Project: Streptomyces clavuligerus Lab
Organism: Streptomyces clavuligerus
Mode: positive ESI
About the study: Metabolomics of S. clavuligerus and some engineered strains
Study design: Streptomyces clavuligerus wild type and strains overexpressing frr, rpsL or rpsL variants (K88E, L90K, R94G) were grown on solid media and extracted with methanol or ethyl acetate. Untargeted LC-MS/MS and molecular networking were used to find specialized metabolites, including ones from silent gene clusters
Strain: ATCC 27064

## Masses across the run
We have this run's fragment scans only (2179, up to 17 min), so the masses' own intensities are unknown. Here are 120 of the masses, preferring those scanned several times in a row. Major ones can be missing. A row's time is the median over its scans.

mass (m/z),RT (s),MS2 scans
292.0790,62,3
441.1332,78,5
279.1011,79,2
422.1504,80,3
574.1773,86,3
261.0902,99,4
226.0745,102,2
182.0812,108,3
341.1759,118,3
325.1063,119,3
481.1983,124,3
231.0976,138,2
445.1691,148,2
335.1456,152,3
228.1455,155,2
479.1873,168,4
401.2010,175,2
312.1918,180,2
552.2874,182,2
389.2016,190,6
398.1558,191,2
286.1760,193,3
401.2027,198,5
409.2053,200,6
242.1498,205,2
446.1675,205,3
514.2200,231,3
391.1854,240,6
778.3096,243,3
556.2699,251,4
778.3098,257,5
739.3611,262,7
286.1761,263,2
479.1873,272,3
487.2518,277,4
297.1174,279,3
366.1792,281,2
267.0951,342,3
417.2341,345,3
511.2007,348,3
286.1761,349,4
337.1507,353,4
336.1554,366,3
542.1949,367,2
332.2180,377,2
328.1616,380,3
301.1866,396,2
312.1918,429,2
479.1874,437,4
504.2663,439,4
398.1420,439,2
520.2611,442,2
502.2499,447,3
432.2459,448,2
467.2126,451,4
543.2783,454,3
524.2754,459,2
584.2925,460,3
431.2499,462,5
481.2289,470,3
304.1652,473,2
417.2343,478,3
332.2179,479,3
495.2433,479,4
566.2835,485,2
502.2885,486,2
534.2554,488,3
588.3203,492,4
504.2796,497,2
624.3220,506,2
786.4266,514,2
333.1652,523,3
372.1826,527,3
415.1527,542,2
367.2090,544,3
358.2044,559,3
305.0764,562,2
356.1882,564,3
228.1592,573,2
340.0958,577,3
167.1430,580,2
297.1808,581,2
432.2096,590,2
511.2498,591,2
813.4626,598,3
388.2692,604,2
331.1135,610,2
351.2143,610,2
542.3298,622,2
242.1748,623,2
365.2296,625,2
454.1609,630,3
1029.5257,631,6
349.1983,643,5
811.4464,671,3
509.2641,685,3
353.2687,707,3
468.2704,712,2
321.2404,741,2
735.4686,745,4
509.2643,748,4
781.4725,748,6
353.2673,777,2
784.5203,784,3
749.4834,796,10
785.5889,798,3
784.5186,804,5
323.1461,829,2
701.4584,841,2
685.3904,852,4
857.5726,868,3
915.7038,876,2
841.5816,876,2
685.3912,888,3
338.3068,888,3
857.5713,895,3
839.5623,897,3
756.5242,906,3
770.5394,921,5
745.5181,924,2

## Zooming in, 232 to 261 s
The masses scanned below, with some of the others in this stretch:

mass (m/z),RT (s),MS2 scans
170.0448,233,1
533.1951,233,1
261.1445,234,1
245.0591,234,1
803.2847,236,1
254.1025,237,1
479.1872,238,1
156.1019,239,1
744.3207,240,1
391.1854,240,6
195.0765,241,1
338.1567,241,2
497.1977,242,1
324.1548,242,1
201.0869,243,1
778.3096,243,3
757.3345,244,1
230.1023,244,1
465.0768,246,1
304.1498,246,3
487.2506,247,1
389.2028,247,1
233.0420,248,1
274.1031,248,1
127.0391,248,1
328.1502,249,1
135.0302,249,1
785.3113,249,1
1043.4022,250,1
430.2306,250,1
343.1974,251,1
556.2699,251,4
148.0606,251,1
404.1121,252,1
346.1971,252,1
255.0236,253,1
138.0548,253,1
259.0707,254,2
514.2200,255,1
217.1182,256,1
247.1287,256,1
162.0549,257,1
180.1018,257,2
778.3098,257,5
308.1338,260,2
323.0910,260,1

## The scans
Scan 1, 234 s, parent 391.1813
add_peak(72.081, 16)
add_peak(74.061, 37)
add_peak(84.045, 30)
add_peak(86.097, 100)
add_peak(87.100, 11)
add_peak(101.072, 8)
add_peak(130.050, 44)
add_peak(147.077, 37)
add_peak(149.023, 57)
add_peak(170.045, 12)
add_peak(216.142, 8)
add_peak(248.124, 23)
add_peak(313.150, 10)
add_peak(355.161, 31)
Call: Neutral losses: 2 H2O to 355.161. Fragments with one fitting formula: 170.045 C7H8NO4+, 147.077 C5H11N2O3+, 130.050 C5H8NO3+, 101.072 C4H9N2O+, 86.097 C5H12N+, 84.045 C4H6NO+, 74.061 C3H8NO+, 72.081 C4H10N+. Commonly read as 86.097 (leucine or isoleucine immonium), 84.045 (glutamate or glutamine fragment), though other structures fit. Formula candidates: C17H32N2O4PS+, score 0.49. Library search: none.

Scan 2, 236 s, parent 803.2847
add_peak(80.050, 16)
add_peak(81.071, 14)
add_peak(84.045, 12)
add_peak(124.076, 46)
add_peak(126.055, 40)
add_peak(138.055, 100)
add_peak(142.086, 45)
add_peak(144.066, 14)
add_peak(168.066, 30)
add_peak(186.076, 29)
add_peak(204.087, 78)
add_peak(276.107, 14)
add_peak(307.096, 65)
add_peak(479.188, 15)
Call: Fragments with one fitting formula: 168.066 C8H10NO3+, 144.066 C6H10NO3+, 142.086 C7H12NO2+, 138.055 C7H8NO2+, 126.055 C6H8NO2+, 124.076 C7H10NO+, 84.045 C4H6NO+, 81.071 C6H9+, 80.050 C5H6N+. No formula scored well. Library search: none.

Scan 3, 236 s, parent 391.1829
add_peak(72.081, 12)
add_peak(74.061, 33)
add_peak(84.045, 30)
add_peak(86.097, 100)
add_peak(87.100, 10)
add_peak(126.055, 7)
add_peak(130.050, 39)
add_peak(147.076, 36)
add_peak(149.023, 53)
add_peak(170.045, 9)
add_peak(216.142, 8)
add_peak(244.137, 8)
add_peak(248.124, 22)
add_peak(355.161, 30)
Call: Neutral losses: 2 H2O to 355.161. Fragments with one fitting formula: 147.076 C5H11N2O3+, 130.050 C5H8NO3+, 126.055 C6H8NO2+, 86.097 C5H12N+, 84.045 C4H6NO+, 74.061 C3H8NO+, 72.081 C4H10N+. Commonly read as 86.097 (leucine or isoleucine immonium), 84.045 (glutamate or glutamine fragment), though other structures fit. No formula scored well. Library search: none.

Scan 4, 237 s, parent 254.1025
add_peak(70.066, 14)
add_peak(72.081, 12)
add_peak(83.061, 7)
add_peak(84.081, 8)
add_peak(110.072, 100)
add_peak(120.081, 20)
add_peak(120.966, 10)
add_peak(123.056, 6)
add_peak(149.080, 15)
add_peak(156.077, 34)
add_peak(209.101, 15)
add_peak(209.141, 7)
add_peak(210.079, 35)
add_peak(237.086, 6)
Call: Fragments with one fitting formula: 123.056 C6H7N2O+, 120.081 C8H10N+, 110.072 C5H8N3+, 84.081 C5H10N+, 83.061 C4H7N2+, 72.081 C4H10N+. Commonly read as 120.081 (phenylalanine immonium), 110.072 (histidine immonium), though other structures fit. No formula scored well. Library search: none.

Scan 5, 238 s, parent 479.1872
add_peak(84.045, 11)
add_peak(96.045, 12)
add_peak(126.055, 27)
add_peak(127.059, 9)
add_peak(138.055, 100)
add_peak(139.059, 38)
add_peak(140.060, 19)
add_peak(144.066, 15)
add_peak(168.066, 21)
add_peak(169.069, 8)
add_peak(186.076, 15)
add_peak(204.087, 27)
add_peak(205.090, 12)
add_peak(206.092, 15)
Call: Likely (NAG)(NAM)-None, CC(=O)NC1C(OC2C(CO)OC(O)C(NC(C)=O)C2OC(C)C(=O)O)OC(CO)C(O)C1O or a close isomer (C19H32N2O13, [M+H-H2O]+). Likely class: Organooxygen compounds.
Peaks:
84.045 C4H6NO+
96.045 C5H6NO+
126.055 C6H8NO2+
138.055 C7H8NO2+
144.066 C6H10NO3+
168.066 C8H10NO3+
186.076 C8H12NO4+
204.087 C8H14NO5+
Candidates, with the chance of each:
(NAG)(NAM)-None, CC(=O)NC1C(OC2C(CO)OC(O)C(NC(C)=O)C2OC(C)C(=O)O)OC(CO)C(O)C1O as [M+H-H2O]+: 0.14
(NAG)(anNAM)-None, CC(=O)NC1C(OC2C3COC(O3)C(NC(C)=O)C2OC(C)C(=O)O)OC(CO)C(O)C1O as [M+H]+: 0.04
none of these: 0.82

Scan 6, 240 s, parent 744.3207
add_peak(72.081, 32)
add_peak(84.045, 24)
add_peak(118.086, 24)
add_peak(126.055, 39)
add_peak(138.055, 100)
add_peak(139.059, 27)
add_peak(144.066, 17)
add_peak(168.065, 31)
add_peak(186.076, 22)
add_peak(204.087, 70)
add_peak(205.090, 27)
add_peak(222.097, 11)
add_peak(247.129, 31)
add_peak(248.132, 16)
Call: Fragments with one fitting formula: 168.065 C8H10NO3+, 144.066 C6H10NO3+, 138.055 C7H8NO2+, 126.055 C6H8NO2+, 118.086 C5H12NO2+, 84.045 C4H6NO+, 72.081 C4H10N+. Commonly read as 84.045 (glutamate or glutamine fragment), though other structures fit. No formula scored well. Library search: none.

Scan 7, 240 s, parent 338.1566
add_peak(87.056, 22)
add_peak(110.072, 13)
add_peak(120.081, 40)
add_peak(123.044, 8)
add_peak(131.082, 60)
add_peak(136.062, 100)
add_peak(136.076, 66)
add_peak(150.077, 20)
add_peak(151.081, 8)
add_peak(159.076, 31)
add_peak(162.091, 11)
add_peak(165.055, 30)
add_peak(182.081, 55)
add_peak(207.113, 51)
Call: Best ion formula, uncertain: C13H20N7O4+. A better scan would help confirm this.
Peaks:
87.056 C3H7N2O+
110.072 C5H8N3+
120.081 C8H10N+
123.044 C7H7O2+
131.082 C5H11N2O2+
136.062 C5H6N5+
136.076 C8H10NO+
150.077 C6H8N5+ (C7H12N2O4 lost)
159.076 C6H11N2O3+ (C7H9N5O lost)
182.081 C9H12NO3+ (C4H8N6O lost)

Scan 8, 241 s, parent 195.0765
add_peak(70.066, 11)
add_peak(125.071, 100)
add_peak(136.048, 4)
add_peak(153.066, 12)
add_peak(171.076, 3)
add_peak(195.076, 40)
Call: [M+H-H2O]+ of C9H12N2O4; a weak lead is O=C(O)CC1NC(=O)C2CCCN2C1=O or something close to it.
Peaks:
70.066 C4H8N+ (C5H3NO3 lost)
125.071 C6H9N2O+ (C3H2O2 lost)
153.066 C7H9N2O2+ (C2H2O lost)
195.076 C9H11N2O3+ (precursor)

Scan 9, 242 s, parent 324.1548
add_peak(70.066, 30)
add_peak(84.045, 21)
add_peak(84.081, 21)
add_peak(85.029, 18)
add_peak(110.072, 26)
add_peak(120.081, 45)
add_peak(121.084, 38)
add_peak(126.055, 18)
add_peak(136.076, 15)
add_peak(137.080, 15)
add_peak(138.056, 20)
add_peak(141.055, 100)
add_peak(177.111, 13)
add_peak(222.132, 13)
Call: Fragments with one fitting formula: 141.055 C7H9O3+, 138.056 C7H8NO2+, 136.076 C8H10NO+, 126.055 C6H8NO2+, 120.081 C8H10N+, 110.072 C5H8N3+, 84.081 C5H10N+, 84.045 C4H6NO+. Commonly read as 120.081 (phenylalanine immonium), 110.072 (histidine immonium), 84.081 (lysine or pipecolate immonium), though other structures fit. Formula candidates: C15H22N3O5+, score 0.19. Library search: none.

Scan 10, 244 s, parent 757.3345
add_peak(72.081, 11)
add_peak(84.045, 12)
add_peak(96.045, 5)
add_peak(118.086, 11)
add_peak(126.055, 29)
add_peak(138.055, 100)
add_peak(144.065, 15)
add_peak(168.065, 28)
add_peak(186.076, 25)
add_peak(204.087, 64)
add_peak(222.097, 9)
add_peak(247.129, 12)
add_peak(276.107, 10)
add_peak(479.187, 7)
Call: Fragments with one fitting formula: 168.065 C8H10NO3+, 144.065 C6H10NO3+, 138.055 C7H8NO2+, 126.055 C6H8NO2+, 118.086 C5H12NO2+, 96.045 C5H6NO+, 84.045 C4H6NO+, 72.081 C4H10N+. No formula scored well. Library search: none.

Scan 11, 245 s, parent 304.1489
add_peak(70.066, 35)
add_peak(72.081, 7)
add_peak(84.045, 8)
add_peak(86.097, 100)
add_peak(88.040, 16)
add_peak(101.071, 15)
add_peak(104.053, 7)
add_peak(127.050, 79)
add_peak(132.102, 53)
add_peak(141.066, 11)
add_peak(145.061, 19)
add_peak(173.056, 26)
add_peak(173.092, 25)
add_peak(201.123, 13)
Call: C12H22N3O6+; most likely C12H21N3O6 as [M+H]+. No structure assigned.
Peaks:
70.066 C4H8N+
72.081 C4H10N+
84.045 C4H6NO+
86.097 C5H12N+
88.040 C3H6NO2+
101.071 C4H9N2O+
127.050 C5H7N2O2+ (C7H15NO4 lost)
132.102 C6H14NO2+ (C6H8N2O4 lost)
141.066 C6H9N2O2+ (C6H13NO4 lost)
145.061 C5H9N2O3+ (C7H13NO3 lost)
173.056 C6H9N2O4+ (C6H13NO2 lost)
173.092 C7H13N2O3+ (C5H9NO3 lost)
201.123 C9H17N2O3+ (C3H5NO3 lost)
Candidates for C12H21N3O6 [M+H]+, with the chance of each:
Gly-Asp-Ile, CCC(C)C(NC(=O)C(CC(=O)O)NC(=O)CN)C(=O)O: 0.09
Gly-Asp-Leu, CC(C)CC(NC(=O)C(CC(=O)O)NC(=O)CN)C(=O)O: 0.07
none of these: 0.84

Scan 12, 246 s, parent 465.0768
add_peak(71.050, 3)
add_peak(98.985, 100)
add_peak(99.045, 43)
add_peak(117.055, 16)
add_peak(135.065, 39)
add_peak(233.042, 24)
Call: Composition C10H27O16P2+; not identified further. Likely class: Organic phosphoric acids and derivatives.
Peaks:
98.985 H4O4P+
99.045 C5H7O2+
117.055 C5H9O3+
135.065 C5H11O4+
233.042 C5H14O8P+

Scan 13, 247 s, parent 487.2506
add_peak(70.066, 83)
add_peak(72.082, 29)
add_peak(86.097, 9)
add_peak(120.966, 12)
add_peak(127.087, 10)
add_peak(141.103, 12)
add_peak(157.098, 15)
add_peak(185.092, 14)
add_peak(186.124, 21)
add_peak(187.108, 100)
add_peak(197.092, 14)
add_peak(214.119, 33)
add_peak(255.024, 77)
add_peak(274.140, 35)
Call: C20H35N6O8+; most likely C20H34N6O8 as [M+H]+. No structure assigned. Likely class: Polypeptides.
Peaks:
70.066 C4H8N+
72.082 C4H10N+
86.097 C5H12N+
127.087 C6H11N2O+
141.103 C7H13N2O+
157.098 C7H13N2O2+
185.092 C8H13N2O3+
186.124 C8H16N3O2+
187.108 C8H15N2O3+
197.092 C9H13N2O3+
214.119 C9H16N3O3+
255.024 C7H5N5O6+•
274.140 C11H20N3O5+

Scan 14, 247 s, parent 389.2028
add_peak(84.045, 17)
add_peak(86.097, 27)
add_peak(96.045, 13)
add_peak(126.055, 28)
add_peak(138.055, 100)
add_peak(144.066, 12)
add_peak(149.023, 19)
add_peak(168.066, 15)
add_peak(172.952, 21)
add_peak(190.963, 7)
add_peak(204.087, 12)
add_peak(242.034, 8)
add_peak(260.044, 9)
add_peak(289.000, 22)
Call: Best ion formula, uncertain: C16H29N4O7+.
Peaks:
84.045 C4H6NO+
86.097 C5H12N+
96.045 C5H6NO+
126.055 C6H8NO2+
138.055 C7H8NO2+
144.066 C6H10NO3+
149.023 C8H5O3+
168.066 C8H10NO3+
204.087 C8H14NO5+ (C8H15N3O2 lost)
Candidates for C16H28N4O7 [M+H]+, with the chance of each:
CCc1cn(CCOCCOC2OC(CO)C(O)C(O)C2NC(C)=O)nn1: 0.14
none of these: 0.86

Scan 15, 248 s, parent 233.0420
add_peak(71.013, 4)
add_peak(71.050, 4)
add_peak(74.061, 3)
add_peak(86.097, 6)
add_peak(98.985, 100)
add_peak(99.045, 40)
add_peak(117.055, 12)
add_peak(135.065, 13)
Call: C5H14O8P+; most likely C5H13O8P as [M+H]+. No structure assigned. Likely class: Organic phosphoric acids and derivatives.
Peaks:
71.013 C3H3O2+
71.050 C4H7O+
98.985 H4O4P+ (C5H10O4 lost)
99.045 C5H7O2+
117.055 C5H9O3+
135.065 C5H11O4+ (H3PO4 lost)
Candidates for C5H13O8P [M+H]+, with the chance of each:
Xylitol 5-phosphate, O=P(O)(O)OCC(O)C(O)C(O)CO: 0.44
none of these: 0.56

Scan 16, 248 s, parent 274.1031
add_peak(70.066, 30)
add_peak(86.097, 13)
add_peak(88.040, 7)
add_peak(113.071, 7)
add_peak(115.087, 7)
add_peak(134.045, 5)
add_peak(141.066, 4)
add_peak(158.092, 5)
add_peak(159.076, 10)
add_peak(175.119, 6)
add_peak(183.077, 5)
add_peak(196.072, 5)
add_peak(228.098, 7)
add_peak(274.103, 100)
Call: Best ion formula, uncertain: C10H16N3O6+.
Peaks:
70.066 C4H8N+
86.097 C5H12N+ (C5H4N2O6 lost)
88.040 C3H6NO2+ (C7H10N2O4 lost)
113.071 C5H9N2O+ (C5H7NO5 lost)
115.087 C5H11N2O+ (C5H5NO5 lost)
134.045 C4H8NO4+ (C6H8N2O2 lost)
141.066 C6H9N2O2+ (C4H7NO4 lost)
158.092 C6H12N3O2+ (C4H4O4 lost)
159.076 C6H11N2O3+ (C4H5NO3 lost)
183.077 C8H11N2O3+ (C2H5NO3 lost)
196.072 C8H10N3O3+ (C2H6O3 lost)
228.098 C9H14N3O4+ (CH2O2 lost)
274.103 C10H16N3O6+ (precursor)

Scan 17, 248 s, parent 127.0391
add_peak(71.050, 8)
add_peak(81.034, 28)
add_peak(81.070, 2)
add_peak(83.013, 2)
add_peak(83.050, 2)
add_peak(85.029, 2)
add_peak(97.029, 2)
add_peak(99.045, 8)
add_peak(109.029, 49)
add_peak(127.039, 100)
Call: Composition C6H7O3+; not identified further.
Peaks:
71.050 C4H7O+ (C2O2 lost)
81.034 C5H5O+ (CH2O2 lost)
83.013 C4H3O2+ (C2H4O lost)
83.050 C5H7O+ (CO2 lost)
85.029 C4H5O2+ (C2H2O lost)
97.029 C5H5O2+ (CH2O lost)
99.045 C5H7O2+ (CO lost)
109.029 C6H5O2+ (H2O lost)
127.039 C6H7O3+ (precursor)

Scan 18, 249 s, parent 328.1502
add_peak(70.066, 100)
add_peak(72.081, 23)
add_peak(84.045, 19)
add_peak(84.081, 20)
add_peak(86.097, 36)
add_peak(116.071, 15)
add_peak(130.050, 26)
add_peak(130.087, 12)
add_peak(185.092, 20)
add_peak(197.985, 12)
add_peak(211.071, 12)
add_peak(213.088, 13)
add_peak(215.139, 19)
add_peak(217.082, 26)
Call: C14H22N3O6+; most likely C14H21N3O6 as [M+H]+. No structure assigned.
Peaks:
70.066 C4H8N+
72.081 C4H10N+
84.045 C4H6NO+
84.081 C5H10N+
86.097 C5H12N+
116.071 C5H10NO2+
130.050 C5H8NO3+ (C9H14N2O3 lost)
130.087 C6H12NO2+ (C8H10N2O4 lost)
185.092 C8H13N2O3+ (C6H9NO3 lost)
211.071 C9H11N2O4+ (C5H11NO2 lost)
213.088 C9H13N2O4+ (C5H9NO2 lost)
215.139 C10H19N2O3+ (C4H3NO3 lost)
217.082 C8H13N2O5+ (C6H9NO lost)

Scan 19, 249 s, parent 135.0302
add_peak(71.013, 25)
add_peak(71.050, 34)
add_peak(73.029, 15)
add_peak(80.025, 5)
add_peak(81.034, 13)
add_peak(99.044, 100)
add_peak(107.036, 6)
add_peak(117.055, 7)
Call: Best ion formula, uncertain: C5H3N4O+. This ion alone may not settle the call. Some main peaks are unassigned, so the spectrum may be mixed.

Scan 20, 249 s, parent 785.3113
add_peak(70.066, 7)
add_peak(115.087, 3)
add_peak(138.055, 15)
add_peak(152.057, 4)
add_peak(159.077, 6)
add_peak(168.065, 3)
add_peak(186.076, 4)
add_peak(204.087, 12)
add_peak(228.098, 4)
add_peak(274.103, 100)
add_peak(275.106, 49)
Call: Fragments with one fitting formula: 159.077 C6H11N2O3+, 138.055 C7H8NO2+, 70.066 C4H8N+. No formula scored well. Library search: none.

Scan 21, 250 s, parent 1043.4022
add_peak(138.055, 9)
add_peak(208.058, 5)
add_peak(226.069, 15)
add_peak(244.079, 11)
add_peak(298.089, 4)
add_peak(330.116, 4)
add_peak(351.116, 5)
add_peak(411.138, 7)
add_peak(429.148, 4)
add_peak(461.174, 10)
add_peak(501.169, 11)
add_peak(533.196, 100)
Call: Best ion formula, uncertain: C40H68N4NaO26+. This ion alone may not settle the call. Some main peaks are unassigned, so the spectrum may be mixed.

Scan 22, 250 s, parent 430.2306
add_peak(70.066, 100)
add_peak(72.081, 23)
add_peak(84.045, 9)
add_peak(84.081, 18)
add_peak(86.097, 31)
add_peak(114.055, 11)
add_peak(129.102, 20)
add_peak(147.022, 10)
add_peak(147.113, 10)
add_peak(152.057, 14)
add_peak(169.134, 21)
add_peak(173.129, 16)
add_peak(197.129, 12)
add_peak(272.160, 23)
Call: Fragments with one fitting formula: 173.129 C8H17N2O2+, 169.134 C9H17N2O+, 147.113 C6H15N2O2+, 129.102 C6H13N2O+, 114.055 C5H8NO2+, 86.097 C5H12N+, 84.081 C5H10N+, 84.045 C4H6NO+, 72.081 C4H10N+. Commonly read as 86.097 (leucine or isoleucine immonium), 84.081 (lysine or pipecolate immonium), though other structures fit. No formula scored well. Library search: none.

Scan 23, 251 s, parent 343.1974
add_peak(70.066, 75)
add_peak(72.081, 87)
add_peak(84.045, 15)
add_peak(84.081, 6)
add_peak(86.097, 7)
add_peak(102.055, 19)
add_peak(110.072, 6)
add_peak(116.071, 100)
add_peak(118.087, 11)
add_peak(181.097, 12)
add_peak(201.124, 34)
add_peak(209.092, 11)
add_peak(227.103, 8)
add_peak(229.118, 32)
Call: C15H27N4O5+; most likely C15H26N4O5 as [M+H]+. No structure assigned.
Peaks:
70.066 C4H8N+
72.081 C4H10N+
84.045 C4H6NO+
84.081 C5H10N+
86.097 C5H12N+
102.055 C4H8NO2+
110.072 C5H8N3+
116.071 C5H10NO2+
118.087 C5H12NO2+
181.097 C9H13N2O2+ (C6H14N2O3 lost)
201.124 C9H17N2O3+ (C6H10N2O2 lost)
209.092 C10H13N2O3+ (C5H14N2O2 lost)
227.103 C10H15N2O4+ (C5H12N2O lost)
229.118 C10H17N2O4+ (C5H10N2O lost)

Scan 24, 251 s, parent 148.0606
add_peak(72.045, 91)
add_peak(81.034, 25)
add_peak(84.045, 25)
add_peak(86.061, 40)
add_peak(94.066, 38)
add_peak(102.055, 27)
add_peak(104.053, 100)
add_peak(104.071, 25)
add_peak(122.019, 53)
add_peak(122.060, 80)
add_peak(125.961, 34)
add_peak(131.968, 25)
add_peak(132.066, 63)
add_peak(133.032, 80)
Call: Best ion formula, uncertain: C5H10NO4+. Some main peaks are unassigned, so the spectrum may be mixed.

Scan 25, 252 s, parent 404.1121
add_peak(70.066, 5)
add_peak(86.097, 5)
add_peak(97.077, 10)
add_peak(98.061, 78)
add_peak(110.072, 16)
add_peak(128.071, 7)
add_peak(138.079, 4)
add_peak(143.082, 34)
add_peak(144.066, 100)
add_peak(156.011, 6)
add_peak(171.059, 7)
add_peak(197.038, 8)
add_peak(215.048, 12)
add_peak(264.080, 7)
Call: [M+H]+ of C15H21N3O8S; a weak lead is COC1(NC(=O)CCCC(N)C(=O)O)C(=O)N2C(C(=O)O)=C(CO)CSC21 or something close to it.
Peaks:
70.066 C4H8N+
86.097 C5H12N+
97.077 C5H9N2+
98.061 C5H8NO+
110.072 C5H8N3+
128.071 C6H10NO2+
143.082 C6H11N2O2+
144.066 C6H10NO3+
156.011 C6H6NO2S+
171.059 C7H11N2OS+
197.038 C8H9N2O2S+
215.048 C8H11N2O3S+ (C7H11NO5 lost)
264.080 C12H14N3O2S+ (C3H8O6 lost)
Candidates for C15H21N3O8S [M+H]+, with the chance of each:
COC1(NC(=O)CCCC(N)C(=O)O)C(=O)N2C(C(=O)O)=C(CO)CSC21: 0.27
none of these: 0.73

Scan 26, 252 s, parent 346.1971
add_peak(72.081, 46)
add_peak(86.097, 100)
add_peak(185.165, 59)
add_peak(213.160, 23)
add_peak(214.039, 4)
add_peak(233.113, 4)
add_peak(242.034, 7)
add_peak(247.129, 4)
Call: C15H28N3O6+; most likely C15H27N3O6 as [M+H]+. No structure assigned. Likely class: Polypeptides.
Peaks:
72.081 C4H10N+
86.097 C5H12N+
185.165 C10H21N2O+ (C5H7NO5 lost)
213.160 C11H21N2O2+ (C4H7NO4 lost)
233.113 C9H17N2O5+ (C6H11NO lost)

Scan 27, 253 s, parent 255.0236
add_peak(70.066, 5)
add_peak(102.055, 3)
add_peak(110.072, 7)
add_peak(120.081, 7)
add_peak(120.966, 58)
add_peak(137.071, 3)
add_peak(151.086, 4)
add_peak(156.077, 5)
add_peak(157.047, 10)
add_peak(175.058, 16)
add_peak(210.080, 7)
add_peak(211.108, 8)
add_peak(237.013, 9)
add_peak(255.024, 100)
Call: Neutral losses: H2O to 237.013, HPO3 to 175.058, H3PO4 to 157.047. Formula candidates: C5H13NaO8P+, score 0.15. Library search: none.

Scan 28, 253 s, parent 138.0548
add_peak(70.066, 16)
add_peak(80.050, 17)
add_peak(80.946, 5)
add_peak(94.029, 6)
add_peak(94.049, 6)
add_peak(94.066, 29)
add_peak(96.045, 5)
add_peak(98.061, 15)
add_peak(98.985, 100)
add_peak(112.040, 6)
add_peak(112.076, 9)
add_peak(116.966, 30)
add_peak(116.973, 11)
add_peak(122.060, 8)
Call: Composition C7H8NO2+; not identified further. Some main peaks are unassigned, so the spectrum may be mixed.

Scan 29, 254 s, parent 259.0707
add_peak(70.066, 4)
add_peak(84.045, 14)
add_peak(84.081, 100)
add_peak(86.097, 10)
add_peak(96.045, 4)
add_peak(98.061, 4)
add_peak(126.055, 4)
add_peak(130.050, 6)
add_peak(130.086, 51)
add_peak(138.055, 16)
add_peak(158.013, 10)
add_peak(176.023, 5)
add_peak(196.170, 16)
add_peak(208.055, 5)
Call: Fragments with one fitting formula: 138.055 C7H8NO2+, 130.050 C5H8NO3+, 84.081 C5H10N+, 84.045 C4H6NO+. Commonly read as 84.081 (lysine or pipecolate immonium), though other structures fit. No formula scored well. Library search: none.

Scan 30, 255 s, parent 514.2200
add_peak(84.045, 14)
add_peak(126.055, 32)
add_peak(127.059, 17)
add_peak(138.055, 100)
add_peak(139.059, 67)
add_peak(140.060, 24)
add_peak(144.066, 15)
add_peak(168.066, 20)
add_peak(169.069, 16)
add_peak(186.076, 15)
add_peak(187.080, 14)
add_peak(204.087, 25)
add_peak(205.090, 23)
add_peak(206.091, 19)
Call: Fragments with one fitting formula: 168.066 C8H10NO3+, 144.066 C6H10NO3+, 138.055 C7H8NO2+, 126.055 C6H8NO2+, 84.045 C4H6NO+. No formula scored well. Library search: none.

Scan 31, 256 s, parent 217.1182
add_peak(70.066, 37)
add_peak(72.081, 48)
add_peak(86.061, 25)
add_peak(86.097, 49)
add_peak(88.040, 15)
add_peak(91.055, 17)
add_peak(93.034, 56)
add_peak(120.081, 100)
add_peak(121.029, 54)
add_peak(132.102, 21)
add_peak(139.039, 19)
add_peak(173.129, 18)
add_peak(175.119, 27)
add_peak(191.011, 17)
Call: C9H17N2O4+; most likely C9H16N2O4 as [M+H]+. No structure assigned.
Peaks:
70.066 C4H8N+ (C5H9NO4 lost)
72.081 C4H10N+ (C5H7NO4 lost)
86.061 C4H8NO+ (C5H9NO3 lost)
86.097 C5H12N+ (C4H5NO4 lost)
88.040 C3H6NO2+ (C6H11NO2 lost)
91.055 C7H7+
93.034 C6H5O+
120.081 C8H10N+
121.029 C7H5O2+
132.102 C6H14NO2+ (C3H3NO2 lost)
139.039 C7H7O3+
173.129 C8H17N2O2+ (CO2 lost)

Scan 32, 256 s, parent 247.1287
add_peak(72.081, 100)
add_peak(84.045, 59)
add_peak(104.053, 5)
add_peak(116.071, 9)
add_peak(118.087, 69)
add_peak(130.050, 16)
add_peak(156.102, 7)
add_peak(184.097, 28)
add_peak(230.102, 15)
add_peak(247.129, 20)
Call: Likely gamma-glutamylvaline, CC(C)C(NC(=O)CCC(N)C(=O)O)C(=O)O (C10H18N2O5, [M+H]+). Likely class: Carboxylic acids and derivatives.
Peaks:
72.081 C4H10N+ valine immonium
84.045 C4H6NO+ (C6H13NO4 lost)
116.071 C5H10NO2+ from *NC(C(=O)O)C(C)C
118.087 C5H12NO2+ from *NC(C(=O)O)C(C)C
130.050 C5H8NO3+ from *C(=O)CCC(N)C(=O)O
156.102 C8H14NO2+ (C2H5NO3 lost)
184.097 C9H14NO3+ (CH5NO2 lost)
230.102 C10H16NO5+ (NH3 lost)
247.129 C10H19N2O5+ (precursor)
Candidates for C10H18N2O5 [M+H]+, with the chance of each:
gamma-glutamylvaline, CC(C)C(NC(=O)CCC(N)C(=O)O)C(=O)O: 0.71
2-amino-5-[[(1S)-1-carboxybutyl]amino]-5-oxopentanoic acid, CCCC(NC(=O)CCC(N)C(=O)O)C(=O)O: 0.04
none of these: 0.25

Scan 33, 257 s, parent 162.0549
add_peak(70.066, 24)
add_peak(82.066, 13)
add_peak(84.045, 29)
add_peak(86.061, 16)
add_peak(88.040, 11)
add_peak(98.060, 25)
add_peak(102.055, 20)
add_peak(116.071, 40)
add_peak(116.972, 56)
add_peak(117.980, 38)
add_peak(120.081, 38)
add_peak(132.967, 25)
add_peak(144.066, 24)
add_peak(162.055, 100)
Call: Best ion formula, uncertain: C9H8NO2+. The call may need more than this one scan.

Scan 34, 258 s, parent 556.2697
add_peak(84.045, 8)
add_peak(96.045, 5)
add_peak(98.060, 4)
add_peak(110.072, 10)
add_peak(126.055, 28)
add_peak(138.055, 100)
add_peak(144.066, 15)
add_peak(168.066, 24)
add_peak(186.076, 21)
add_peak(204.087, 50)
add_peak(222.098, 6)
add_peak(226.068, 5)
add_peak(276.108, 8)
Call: C22H42N3O13+; most likely C22H38N2O13 as [M+NH4]+. No structure assigned. Likely class: Organooxygen compounds.
Peaks:
84.045 C4H6NO+
96.045 C5H6NO+
98.060 C5H8NO+
110.072 C5H8N3+
126.055 C6H8NO2+
138.055 C7H8NO2+
144.066 C6H10NO3+
168.066 C8H10NO3+
186.076 C8H12NO4+
204.087 C8H14NO5+
222.098 C8H16NO6+
226.068 C5H12N3O7+
276.108 C11H18NO7+

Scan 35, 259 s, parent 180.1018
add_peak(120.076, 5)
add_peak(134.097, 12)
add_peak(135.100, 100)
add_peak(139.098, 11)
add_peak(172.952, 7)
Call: C10H14NO2+; most likely C10H13NO2 as [M+H]+. No structure assigned. Some main peaks are unassigned, so the spectrum may be mixed.

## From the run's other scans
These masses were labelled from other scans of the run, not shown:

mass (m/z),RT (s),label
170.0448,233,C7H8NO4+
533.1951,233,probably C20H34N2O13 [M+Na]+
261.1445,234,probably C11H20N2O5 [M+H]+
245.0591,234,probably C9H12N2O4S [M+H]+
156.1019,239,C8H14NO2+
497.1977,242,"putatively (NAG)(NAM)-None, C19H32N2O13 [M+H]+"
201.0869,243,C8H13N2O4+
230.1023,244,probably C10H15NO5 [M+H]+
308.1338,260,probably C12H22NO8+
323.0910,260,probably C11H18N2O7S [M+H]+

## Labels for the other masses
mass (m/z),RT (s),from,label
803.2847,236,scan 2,not assigned
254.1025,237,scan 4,not assigned
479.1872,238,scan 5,"likely (NAG)(NAM)-None or an isomer, C19H32N2O13 [M+H-H2O]+"
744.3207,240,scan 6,not assigned
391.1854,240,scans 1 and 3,not assigned
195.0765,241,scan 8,"tentatively O=C(O)CC1NC(=O)C2CCCN2C1=O or an isomer, C9H12N2O4 [M+H-H2O]+"
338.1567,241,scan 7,tentatively C13H20N7O4+
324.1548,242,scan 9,not assigned
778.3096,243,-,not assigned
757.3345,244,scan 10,not assigned
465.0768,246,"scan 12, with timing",probably [2M+H]+ of the molecule that gives 233.0420 (C5H13O8P)
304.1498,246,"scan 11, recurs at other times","probably C12H21N3O6 [M+H]+ (perhaps background, or a peak's tail)"
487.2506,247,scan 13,probably C20H34N6O8 [M+H]+
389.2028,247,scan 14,tentatively C16H29N4O7+
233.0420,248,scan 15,probably C5H13O8P [M+H]+
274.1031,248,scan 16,tentatively C10H16N3O6+
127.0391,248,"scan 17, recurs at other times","C6H7O3+ (perhaps background, or a peak's tail)"
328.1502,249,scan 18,probably C14H21N3O6 [M+H]+
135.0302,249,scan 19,tentatively C5H3N4O+ (the spectrum may be mixed)
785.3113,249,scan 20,not assigned
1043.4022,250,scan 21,tentatively C40H68N4NaO26+ (the spectrum may be mixed)
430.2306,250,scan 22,not assigned
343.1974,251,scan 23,probably C15H26N4O5 [M+H]+
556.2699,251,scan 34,probably C22H38N2O13 [M+NH4]+
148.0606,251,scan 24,tentatively C5H10NO4+ (the spectrum may be mixed)
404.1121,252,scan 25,"tentatively COC1(NC(=O)CCCC(N)C(=O)O)C(=O)N2C(C(=O)O)=C(CO)CSC21 or an isomer, C15H21N3O8S [M+H]+"
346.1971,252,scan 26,probably C15H27N3O6 [M+H]+
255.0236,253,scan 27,not assigned
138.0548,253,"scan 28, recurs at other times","probably C7H8NO2+ (the spectrum may be mixed) (perhaps background, or a peak's tail)"
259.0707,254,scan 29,not assigned
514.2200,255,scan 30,not assigned
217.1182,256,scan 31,probably C9H16N2O4 [M+H]+
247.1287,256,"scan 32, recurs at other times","likely gamma-glutamylvaline, C10H18N2O5 [M+H]+ (perhaps background, or a peak's tail)"
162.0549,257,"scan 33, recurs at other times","tentatively C9H8NO2+ (perhaps background, or a peak's tail)"
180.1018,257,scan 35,probably C10H13NO2 [M+H]+ (the spectrum may be mixed)
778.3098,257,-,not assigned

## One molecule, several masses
- At 248 s, 2 masses probably come from one molecule, C5H13O8P: 233.0420 [M+H]+ and 465.0768 [2M+H]+.